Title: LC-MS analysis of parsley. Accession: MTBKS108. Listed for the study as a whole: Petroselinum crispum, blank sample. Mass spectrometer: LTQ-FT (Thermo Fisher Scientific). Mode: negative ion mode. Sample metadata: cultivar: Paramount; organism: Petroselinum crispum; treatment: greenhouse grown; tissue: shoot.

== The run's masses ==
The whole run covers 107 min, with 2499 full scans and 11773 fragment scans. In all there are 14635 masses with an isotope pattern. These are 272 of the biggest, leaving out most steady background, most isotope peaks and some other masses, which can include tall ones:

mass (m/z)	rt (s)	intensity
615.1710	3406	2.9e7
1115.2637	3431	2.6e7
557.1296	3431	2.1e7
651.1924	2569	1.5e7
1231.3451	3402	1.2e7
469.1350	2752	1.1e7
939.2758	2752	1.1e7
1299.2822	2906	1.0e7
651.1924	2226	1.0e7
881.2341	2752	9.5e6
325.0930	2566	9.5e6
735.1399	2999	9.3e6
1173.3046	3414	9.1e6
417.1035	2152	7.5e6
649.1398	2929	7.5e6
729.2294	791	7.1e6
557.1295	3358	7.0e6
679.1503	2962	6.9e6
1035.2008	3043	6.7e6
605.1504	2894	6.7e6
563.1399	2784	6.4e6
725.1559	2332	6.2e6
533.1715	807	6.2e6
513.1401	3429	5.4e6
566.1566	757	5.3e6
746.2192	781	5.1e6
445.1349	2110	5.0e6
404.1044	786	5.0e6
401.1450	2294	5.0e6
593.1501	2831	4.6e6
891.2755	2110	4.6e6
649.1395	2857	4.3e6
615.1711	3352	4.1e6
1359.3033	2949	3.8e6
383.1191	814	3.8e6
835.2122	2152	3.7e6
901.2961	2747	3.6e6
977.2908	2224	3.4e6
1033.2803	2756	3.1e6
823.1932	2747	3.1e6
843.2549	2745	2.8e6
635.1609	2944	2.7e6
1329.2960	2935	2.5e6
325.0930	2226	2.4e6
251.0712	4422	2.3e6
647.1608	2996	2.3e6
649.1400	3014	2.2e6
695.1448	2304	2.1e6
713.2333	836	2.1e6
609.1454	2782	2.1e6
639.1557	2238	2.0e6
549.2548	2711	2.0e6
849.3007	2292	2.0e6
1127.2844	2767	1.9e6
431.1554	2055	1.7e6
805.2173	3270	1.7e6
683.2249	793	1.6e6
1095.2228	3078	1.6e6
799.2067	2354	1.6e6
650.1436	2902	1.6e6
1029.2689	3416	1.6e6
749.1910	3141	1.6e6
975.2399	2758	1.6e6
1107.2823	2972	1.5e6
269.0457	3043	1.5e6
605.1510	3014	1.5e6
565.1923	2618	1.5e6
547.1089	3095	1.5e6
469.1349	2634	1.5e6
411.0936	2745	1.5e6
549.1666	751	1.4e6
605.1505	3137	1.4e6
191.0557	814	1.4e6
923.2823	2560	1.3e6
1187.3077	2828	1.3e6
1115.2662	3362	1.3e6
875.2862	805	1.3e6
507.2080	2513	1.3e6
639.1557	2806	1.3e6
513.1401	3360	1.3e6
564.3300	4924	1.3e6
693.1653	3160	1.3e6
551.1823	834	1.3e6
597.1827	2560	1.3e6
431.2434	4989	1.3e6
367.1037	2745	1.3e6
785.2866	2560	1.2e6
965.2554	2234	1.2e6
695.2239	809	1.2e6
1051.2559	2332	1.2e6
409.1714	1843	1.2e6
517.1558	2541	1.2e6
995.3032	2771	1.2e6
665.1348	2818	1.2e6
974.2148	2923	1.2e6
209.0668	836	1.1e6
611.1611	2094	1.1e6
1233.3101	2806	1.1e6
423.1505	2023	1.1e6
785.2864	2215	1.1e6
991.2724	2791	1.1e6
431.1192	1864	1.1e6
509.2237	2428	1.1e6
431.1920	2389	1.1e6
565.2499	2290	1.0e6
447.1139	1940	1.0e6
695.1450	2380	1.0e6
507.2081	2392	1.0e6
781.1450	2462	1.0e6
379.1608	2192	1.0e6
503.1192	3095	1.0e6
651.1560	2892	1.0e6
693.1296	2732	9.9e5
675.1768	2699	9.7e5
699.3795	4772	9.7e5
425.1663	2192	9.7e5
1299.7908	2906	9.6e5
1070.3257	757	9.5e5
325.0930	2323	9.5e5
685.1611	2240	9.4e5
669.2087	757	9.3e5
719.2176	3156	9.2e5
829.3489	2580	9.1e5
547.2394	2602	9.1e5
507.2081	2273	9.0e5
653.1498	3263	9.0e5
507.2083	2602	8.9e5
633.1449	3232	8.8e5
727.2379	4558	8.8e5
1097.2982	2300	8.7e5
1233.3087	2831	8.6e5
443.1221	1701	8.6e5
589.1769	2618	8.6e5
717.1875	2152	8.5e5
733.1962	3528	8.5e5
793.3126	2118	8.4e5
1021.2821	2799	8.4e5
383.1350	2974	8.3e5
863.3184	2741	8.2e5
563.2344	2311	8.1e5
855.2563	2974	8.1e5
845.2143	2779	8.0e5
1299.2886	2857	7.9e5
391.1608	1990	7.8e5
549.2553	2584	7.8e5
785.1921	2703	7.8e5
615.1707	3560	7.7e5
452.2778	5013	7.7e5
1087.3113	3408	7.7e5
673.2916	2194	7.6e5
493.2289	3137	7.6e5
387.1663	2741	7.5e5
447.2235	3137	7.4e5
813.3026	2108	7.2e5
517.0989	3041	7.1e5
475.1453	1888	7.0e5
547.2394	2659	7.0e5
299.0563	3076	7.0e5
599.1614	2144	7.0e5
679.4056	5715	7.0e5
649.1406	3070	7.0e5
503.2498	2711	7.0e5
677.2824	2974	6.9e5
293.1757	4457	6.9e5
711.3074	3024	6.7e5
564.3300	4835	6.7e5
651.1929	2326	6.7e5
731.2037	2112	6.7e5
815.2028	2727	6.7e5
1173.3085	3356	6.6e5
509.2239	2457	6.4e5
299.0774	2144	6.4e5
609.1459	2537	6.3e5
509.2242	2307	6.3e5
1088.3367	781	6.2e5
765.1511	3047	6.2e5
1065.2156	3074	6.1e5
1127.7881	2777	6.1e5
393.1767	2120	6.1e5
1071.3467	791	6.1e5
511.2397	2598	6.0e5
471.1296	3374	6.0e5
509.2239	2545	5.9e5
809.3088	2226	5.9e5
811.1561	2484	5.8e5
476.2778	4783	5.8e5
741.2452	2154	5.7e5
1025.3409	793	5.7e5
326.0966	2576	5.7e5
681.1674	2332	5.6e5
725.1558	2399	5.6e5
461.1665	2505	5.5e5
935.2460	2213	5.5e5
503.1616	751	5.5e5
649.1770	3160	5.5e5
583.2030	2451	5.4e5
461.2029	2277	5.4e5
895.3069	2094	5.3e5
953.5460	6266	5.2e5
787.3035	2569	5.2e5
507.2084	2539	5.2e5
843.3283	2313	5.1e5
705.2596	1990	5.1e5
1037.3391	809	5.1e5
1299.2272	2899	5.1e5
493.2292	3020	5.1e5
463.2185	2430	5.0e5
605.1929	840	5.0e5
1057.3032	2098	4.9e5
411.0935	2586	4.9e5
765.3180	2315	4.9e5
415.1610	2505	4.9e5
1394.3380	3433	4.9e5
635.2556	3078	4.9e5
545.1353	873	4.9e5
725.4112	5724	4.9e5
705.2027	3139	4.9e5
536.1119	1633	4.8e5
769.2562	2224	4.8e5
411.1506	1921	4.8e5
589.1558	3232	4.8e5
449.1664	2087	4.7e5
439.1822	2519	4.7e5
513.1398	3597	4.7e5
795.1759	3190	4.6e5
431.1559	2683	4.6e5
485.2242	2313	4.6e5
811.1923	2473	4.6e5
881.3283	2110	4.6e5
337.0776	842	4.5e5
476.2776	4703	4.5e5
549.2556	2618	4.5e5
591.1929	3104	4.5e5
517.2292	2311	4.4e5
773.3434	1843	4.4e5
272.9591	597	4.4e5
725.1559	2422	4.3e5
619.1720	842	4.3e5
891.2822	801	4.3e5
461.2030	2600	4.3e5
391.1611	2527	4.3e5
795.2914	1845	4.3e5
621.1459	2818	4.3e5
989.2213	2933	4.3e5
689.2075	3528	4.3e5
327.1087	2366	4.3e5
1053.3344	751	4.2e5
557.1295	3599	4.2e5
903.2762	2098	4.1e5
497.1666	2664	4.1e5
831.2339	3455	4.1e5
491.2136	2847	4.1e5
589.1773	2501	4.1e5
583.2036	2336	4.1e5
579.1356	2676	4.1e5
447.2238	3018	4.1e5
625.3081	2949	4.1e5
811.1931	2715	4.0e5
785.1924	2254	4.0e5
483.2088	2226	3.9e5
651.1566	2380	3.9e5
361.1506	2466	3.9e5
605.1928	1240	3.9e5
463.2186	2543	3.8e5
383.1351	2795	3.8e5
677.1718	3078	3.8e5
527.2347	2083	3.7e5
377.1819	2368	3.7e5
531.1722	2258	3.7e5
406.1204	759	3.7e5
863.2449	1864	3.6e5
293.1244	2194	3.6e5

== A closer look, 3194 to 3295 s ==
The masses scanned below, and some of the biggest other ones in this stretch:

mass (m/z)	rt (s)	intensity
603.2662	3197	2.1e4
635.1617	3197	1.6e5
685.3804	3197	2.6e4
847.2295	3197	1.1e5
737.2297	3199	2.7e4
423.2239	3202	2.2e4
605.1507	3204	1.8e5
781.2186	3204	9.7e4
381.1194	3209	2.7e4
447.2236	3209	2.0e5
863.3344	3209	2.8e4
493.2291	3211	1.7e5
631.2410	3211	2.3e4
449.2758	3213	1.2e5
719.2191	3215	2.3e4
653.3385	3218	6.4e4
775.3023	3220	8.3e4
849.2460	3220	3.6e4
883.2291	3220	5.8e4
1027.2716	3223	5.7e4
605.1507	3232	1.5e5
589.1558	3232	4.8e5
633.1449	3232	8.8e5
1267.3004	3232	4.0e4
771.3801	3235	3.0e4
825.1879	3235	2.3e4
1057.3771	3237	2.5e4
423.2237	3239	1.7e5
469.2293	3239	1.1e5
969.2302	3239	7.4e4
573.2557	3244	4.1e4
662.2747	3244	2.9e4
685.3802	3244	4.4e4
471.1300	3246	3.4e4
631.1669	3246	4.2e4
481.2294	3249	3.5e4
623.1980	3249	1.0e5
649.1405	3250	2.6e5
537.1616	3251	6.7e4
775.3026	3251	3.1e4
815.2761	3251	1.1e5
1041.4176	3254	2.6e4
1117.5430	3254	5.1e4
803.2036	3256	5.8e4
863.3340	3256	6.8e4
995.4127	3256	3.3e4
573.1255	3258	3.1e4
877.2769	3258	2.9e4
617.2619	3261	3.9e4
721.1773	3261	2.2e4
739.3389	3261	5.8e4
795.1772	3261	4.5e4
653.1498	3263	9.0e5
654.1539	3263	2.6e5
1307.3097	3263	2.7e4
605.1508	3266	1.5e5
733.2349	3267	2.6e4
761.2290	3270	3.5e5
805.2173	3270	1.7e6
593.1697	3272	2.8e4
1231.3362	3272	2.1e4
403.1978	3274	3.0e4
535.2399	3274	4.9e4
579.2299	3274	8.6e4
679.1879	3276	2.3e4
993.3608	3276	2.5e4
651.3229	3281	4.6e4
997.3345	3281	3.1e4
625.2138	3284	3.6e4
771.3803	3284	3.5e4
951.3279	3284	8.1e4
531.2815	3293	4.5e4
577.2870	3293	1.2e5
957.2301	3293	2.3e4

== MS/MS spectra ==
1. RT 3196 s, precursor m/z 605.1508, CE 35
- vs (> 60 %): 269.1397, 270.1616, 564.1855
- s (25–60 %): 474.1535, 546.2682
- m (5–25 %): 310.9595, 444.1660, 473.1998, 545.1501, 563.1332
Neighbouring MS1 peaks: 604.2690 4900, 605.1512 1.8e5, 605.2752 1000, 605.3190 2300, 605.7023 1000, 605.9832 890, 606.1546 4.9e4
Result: Best ion formula, uncertain: C28H29O15-. A better scan would help confirm this.
Peak formulas, by exact mass: 474.1535 C24H26O10-•; 270.1616 C18H22O2-•; 269.1397 C14H21O5-

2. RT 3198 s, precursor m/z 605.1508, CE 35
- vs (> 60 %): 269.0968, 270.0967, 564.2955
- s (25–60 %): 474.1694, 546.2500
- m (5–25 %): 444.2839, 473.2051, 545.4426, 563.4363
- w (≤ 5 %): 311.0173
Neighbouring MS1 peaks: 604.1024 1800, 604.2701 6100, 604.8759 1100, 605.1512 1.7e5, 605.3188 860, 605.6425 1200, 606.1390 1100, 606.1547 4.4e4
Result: Best ion formula, uncertain: C28H29O15-. Much of the strong signal is not assigned to this ion.

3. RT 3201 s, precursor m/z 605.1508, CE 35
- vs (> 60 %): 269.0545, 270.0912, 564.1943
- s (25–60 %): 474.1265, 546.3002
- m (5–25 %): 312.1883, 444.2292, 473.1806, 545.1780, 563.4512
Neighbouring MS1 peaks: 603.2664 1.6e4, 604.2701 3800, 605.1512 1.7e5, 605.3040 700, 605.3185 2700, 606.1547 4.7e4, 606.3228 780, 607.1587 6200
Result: Best ion formula, uncertain: C28H29O15-. A better scan would help confirm this. Much of the strong signal is not assigned to this ion.

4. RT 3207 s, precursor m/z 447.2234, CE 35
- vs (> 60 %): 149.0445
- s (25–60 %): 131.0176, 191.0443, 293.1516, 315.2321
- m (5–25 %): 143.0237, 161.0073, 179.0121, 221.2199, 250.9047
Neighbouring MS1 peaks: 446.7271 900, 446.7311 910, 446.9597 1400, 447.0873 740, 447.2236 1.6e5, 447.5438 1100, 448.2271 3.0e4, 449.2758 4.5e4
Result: Best ion formula, uncertain: C21H35O10-. A better scan would help confirm this. Much of the strong signal is not assigned to this ion.

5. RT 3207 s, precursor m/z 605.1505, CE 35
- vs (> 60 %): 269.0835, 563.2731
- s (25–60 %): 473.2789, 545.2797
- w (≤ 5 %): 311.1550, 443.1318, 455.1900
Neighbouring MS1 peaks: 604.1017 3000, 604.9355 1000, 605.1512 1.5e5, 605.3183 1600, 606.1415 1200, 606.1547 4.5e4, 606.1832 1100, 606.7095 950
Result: Best ion formula, uncertain: C28H29O15-. A better scan would help confirm this. Much of the strong signal is not assigned to this ion.

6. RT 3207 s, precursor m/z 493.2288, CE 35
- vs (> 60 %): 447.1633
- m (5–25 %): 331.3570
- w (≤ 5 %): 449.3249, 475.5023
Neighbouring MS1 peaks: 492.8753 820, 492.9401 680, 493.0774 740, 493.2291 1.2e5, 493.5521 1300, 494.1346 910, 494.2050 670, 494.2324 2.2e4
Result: Best ion formula, uncertain: C22H37O12-. Another ion of the same compound would help confirm this. Much of the strong signal is not assigned to this ion.

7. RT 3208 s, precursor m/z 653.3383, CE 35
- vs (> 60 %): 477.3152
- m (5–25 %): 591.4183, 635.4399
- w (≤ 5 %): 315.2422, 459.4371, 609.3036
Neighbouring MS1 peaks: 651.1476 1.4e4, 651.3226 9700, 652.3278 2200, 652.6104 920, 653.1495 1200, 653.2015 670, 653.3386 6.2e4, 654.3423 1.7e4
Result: Tentative formulas, best first: C43H45N2O4-, score 0.25.

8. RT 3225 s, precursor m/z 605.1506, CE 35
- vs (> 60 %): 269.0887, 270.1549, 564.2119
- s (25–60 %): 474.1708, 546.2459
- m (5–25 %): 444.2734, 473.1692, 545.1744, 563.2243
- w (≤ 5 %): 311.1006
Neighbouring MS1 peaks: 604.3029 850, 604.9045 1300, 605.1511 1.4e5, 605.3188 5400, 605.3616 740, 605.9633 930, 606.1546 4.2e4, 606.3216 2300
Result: Best ion formula, uncertain: C28H29O15-. A better scan would help confirm this. Much of the strong signal is not assigned to this ion.

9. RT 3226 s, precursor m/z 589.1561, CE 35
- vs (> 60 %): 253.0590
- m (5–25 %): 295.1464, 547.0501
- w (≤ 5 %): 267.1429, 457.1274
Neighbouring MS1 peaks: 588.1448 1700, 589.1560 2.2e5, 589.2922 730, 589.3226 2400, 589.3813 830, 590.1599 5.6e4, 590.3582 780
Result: Tentative formulas, best first: C36H24F3N2OS-, score 0.23.

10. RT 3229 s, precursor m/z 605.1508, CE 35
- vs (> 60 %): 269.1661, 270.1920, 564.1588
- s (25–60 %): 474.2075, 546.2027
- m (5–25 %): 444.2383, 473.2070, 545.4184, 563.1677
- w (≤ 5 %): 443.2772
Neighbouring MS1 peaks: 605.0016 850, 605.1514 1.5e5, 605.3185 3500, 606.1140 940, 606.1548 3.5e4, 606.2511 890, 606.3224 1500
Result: Best ion formula, uncertain: C28H29O15-. A better scan would help confirm this. Much of the strong signal is not assigned to this ion.

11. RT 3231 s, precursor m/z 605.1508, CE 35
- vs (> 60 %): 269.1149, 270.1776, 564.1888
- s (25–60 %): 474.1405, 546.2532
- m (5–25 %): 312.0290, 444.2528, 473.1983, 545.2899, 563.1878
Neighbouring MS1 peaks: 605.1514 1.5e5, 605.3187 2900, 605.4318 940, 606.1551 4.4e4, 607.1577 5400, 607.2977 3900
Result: Best ion formula, uncertain: C28H29O15-. A better scan would help confirm this. Much of the strong signal is not assigned to this ion.

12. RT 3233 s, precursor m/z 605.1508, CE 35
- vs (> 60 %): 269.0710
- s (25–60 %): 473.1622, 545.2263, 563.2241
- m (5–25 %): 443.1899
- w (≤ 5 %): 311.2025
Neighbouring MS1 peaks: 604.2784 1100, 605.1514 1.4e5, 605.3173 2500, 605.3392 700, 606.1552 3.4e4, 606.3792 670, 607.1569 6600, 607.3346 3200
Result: Best ion formula, uncertain: C28H29O15-. A better scan would help confirm this. Much of the strong signal is not assigned to this ion.

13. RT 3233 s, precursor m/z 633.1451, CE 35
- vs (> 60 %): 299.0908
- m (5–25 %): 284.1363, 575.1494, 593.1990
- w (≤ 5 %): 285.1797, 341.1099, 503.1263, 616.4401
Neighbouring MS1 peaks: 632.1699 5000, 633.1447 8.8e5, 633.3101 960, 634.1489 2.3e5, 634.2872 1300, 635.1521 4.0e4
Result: Tentative formulas, best first: C23H30N4O15P-, score 0.17.

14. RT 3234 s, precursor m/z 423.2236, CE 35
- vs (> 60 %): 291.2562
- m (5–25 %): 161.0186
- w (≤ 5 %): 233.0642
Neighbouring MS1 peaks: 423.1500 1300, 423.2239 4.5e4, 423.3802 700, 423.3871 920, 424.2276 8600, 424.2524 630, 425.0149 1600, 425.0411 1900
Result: Best ion formula, uncertain: C19H35O10-. Another ion of the same compound would help confirm this.

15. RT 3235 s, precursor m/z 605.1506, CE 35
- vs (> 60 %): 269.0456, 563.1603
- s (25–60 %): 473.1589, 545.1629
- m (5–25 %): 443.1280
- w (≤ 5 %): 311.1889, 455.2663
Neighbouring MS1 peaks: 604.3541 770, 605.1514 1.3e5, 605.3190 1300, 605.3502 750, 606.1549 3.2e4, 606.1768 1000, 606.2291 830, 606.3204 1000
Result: Best ion formula, uncertain: C28H29O15-. A better scan would help confirm this.

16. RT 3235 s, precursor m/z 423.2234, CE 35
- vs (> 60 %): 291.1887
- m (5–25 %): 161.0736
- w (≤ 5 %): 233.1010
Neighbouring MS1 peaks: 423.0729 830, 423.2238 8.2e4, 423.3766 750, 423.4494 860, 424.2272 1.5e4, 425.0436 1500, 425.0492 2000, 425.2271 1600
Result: Best ion formula, uncertain: C19H35O10-. Another ion of the same compound would help confirm this. Much of the strong signal is not assigned to this ion.

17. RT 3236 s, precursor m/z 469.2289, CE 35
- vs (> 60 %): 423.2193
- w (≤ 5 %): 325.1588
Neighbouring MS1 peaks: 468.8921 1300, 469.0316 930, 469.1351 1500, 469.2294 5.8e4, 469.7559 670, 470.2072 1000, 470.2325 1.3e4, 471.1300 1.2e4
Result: Best ion formula, uncertain: C20H37O12-. A better scan would help confirm this.

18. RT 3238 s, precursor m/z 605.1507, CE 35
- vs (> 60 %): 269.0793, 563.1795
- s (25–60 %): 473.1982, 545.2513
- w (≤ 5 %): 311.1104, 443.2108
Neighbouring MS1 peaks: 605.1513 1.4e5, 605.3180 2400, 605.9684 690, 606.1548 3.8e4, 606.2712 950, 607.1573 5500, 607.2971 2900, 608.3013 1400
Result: Best ion formula, uncertain: C28H29O15-. A better scan would help confirm this. Much of the strong signal is not assigned to this ion.

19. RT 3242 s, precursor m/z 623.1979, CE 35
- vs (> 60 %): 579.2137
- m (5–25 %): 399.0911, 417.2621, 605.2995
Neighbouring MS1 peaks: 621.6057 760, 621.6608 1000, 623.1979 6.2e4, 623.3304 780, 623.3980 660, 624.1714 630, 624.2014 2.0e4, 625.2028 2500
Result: Ion formula C29H35O15-; adduct and structure open. A better scan would help confirm this.

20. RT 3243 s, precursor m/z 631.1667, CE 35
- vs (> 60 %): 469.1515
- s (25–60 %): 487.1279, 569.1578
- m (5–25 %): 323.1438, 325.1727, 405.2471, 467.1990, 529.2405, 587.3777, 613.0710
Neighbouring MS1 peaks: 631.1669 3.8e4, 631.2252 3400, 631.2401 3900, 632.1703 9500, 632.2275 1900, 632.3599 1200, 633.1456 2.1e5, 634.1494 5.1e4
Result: Best ion formula, uncertain: C30H31O15-. A better scan would help confirm this.

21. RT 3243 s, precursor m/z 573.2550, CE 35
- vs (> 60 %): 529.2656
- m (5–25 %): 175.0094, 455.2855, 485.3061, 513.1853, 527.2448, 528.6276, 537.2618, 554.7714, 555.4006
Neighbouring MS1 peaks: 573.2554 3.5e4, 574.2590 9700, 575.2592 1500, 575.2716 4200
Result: Best ion formula, uncertain: C27H41O13-.

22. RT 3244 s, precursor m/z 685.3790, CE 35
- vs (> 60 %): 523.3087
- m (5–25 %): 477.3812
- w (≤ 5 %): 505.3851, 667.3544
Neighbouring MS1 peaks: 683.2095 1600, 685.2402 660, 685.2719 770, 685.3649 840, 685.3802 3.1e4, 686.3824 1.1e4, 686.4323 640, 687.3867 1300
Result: Tentative formulas, best first: C29H58N4O12P-, score 0.22.

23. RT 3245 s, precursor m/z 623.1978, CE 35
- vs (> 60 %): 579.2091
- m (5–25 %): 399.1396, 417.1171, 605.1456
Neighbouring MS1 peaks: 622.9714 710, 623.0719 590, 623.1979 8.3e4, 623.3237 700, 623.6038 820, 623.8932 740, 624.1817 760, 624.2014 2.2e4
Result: Ion formula C29H35O15-; adduct and structure open.
Peak formulas, by exact mass: 579.2091 C28H35O13- (loss of CO2)

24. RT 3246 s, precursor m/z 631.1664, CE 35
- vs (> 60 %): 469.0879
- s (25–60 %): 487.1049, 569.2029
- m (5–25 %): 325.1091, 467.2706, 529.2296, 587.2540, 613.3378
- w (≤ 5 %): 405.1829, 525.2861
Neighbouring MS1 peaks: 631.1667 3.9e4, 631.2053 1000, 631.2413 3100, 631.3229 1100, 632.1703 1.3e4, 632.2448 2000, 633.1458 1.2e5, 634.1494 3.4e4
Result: Best ion formula, uncertain: C30H31O15-. A better scan would help confirm this. Much of the strong signal is not assigned to this ion.

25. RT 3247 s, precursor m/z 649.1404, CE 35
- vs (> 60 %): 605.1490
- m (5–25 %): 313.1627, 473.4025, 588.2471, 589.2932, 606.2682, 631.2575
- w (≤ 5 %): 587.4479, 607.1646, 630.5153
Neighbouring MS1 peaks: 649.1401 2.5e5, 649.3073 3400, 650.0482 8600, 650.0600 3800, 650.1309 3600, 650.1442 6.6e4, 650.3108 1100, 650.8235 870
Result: Losses from the precursor: CO2 to 605.1490. Tentative formulas, best first: C29H29O17-, score 0.39.

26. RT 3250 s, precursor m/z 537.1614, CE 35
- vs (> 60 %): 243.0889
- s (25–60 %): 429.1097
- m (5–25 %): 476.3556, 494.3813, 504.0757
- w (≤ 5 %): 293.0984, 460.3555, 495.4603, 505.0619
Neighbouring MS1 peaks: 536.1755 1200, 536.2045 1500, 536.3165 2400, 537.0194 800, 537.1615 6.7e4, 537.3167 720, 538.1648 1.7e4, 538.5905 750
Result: Best ion formula, uncertain: C25H29O13-. A better scan would help confirm this.

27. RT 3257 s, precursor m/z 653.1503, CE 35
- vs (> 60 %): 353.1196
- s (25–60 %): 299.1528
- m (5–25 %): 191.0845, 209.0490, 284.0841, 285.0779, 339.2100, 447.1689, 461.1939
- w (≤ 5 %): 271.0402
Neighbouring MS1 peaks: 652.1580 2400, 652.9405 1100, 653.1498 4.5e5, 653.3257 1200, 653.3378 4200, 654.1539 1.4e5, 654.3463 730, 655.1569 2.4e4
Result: Best ion formula, uncertain: C32H28F3N4O4S2-. A better scan would help confirm this.
Peak formulas, by exact mass: 191.0845 C7H12FN2O3-
Structure candidates for C32H29F3N4O4S2 [M-H]-, most likely first: CCCCc1nn(-c2ccccc2C(F)(F)F)c(=O)n1Cc1ccc(-c2ccccc2S(=O)(=O)NC(=O)c2sccc2C)cc1 (19%); CCCCc1nn(-c2ccccc2C(F)(F)F)c(=O)n1Cc1ccc(-c2ccccc2S(=O)(=O)NC(=O)c2ccc(C)s2)cc1 (6%); something else (75%)

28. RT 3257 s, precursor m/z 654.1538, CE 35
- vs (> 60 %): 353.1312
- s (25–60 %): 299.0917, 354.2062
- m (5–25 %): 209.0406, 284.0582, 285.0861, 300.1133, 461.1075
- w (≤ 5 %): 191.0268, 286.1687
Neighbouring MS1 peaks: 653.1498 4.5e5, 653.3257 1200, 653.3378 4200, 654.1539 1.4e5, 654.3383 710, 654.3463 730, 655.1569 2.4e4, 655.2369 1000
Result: Best ion formula, uncertain: C32H28F3N4O4S2-. The selected precursor is its M+1 isotope peak.

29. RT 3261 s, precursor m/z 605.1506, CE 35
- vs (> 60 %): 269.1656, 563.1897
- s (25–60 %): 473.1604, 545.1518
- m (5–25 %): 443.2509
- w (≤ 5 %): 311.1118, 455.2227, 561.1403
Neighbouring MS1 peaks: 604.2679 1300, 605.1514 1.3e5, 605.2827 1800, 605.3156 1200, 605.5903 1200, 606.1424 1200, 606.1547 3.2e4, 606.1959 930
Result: Best ion formula, uncertain: C28H29O15-. A better scan would help confirm this. Much of the strong signal is not assigned to this ion.

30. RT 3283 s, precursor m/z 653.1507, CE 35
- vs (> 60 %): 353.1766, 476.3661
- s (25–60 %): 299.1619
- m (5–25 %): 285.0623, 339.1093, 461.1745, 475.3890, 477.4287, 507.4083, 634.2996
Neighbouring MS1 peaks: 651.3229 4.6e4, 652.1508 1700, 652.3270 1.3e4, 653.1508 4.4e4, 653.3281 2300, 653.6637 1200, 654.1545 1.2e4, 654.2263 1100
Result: Best ion formula, uncertain: C32H28F3N4O4S2-.

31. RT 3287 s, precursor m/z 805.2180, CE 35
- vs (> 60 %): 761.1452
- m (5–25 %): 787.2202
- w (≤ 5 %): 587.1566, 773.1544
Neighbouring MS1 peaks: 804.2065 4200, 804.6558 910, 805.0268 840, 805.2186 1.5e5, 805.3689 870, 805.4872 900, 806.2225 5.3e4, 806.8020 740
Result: Best ion formula, uncertain: C37H41O20-. A better scan would help confirm this. Much of the strong signal is not assigned to this ion.

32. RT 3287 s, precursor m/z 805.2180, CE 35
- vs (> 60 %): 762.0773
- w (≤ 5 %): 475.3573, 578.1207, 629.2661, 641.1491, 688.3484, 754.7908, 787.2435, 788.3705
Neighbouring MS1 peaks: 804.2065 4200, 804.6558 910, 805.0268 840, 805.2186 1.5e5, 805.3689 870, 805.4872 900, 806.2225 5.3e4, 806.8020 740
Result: Best ion formula, uncertain: C37H41O20-. A better scan would help confirm this. Much of the strong signal is not assigned to this ion.

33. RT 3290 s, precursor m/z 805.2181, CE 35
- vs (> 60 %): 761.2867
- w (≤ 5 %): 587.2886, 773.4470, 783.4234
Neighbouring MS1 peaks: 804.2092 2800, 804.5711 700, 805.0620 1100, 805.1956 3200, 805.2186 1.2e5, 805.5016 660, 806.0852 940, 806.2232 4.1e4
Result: Best ion formula, uncertain: C37H41O20-. A better scan would help confirm this. Much of the strong signal is not assigned to this ion.

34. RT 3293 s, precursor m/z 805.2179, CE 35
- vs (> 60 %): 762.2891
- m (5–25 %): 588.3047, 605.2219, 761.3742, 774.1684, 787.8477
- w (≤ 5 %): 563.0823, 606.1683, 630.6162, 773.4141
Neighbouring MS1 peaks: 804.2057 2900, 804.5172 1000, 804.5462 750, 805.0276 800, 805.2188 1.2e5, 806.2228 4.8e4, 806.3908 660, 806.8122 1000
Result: Best ion formula, uncertain: C37H41O20-. A better scan would help confirm this. Much of the strong signal is not assigned to this ion.

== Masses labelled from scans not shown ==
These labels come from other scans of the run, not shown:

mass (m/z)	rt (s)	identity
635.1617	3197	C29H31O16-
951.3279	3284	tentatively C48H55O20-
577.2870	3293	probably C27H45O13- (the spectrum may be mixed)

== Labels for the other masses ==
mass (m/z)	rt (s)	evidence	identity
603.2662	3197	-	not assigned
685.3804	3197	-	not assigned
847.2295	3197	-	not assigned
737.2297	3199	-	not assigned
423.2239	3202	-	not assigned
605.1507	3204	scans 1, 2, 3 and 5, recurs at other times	tentatively C28H29O15- (perhaps background, or a peak's tail)
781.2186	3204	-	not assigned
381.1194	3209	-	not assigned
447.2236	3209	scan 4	tentatively C21H35O10- (the spectrum may be mixed)
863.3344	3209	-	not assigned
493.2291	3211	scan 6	tentatively C22H37O12- (the spectrum may be mixed)
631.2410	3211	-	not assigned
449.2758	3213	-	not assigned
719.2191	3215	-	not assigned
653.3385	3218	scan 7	not assigned
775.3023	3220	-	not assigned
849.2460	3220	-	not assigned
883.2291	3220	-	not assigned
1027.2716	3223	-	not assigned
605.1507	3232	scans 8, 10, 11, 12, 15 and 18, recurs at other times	tentatively C28H29O15- (the spectrum may be mixed) (perhaps background, or a peak's tail)
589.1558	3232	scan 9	not assigned
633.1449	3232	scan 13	not assigned
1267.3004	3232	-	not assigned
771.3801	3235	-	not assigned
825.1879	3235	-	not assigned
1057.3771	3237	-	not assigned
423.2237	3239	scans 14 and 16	tentatively C19H35O10-
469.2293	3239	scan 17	tentatively C20H37O12-
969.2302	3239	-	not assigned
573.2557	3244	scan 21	tentatively C27H41O13-
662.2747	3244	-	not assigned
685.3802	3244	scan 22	not assigned
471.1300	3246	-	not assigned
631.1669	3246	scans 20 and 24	tentatively C30H31O15-
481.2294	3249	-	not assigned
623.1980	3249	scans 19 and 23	probably C29H35O15-
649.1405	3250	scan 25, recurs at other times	not assigned (perhaps background, or a peak's tail)
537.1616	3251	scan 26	tentatively C25H29O13-
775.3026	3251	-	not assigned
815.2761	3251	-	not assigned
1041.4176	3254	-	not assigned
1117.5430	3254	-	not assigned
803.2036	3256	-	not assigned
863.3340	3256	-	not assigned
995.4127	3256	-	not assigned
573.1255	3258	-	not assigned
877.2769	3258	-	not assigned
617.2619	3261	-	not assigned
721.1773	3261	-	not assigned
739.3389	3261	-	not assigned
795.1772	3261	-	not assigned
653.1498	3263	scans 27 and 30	tentatively C32H28F3N4O4S2-
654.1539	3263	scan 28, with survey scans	probably an isotope peak of 653.1498
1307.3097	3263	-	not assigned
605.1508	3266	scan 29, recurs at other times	tentatively C28H29O15- (the spectrum may be mixed) (perhaps background, or a peak's tail)
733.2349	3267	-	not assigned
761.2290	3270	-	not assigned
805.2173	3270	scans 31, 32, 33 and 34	tentatively C37H41O20- (the spectrum may be mixed)
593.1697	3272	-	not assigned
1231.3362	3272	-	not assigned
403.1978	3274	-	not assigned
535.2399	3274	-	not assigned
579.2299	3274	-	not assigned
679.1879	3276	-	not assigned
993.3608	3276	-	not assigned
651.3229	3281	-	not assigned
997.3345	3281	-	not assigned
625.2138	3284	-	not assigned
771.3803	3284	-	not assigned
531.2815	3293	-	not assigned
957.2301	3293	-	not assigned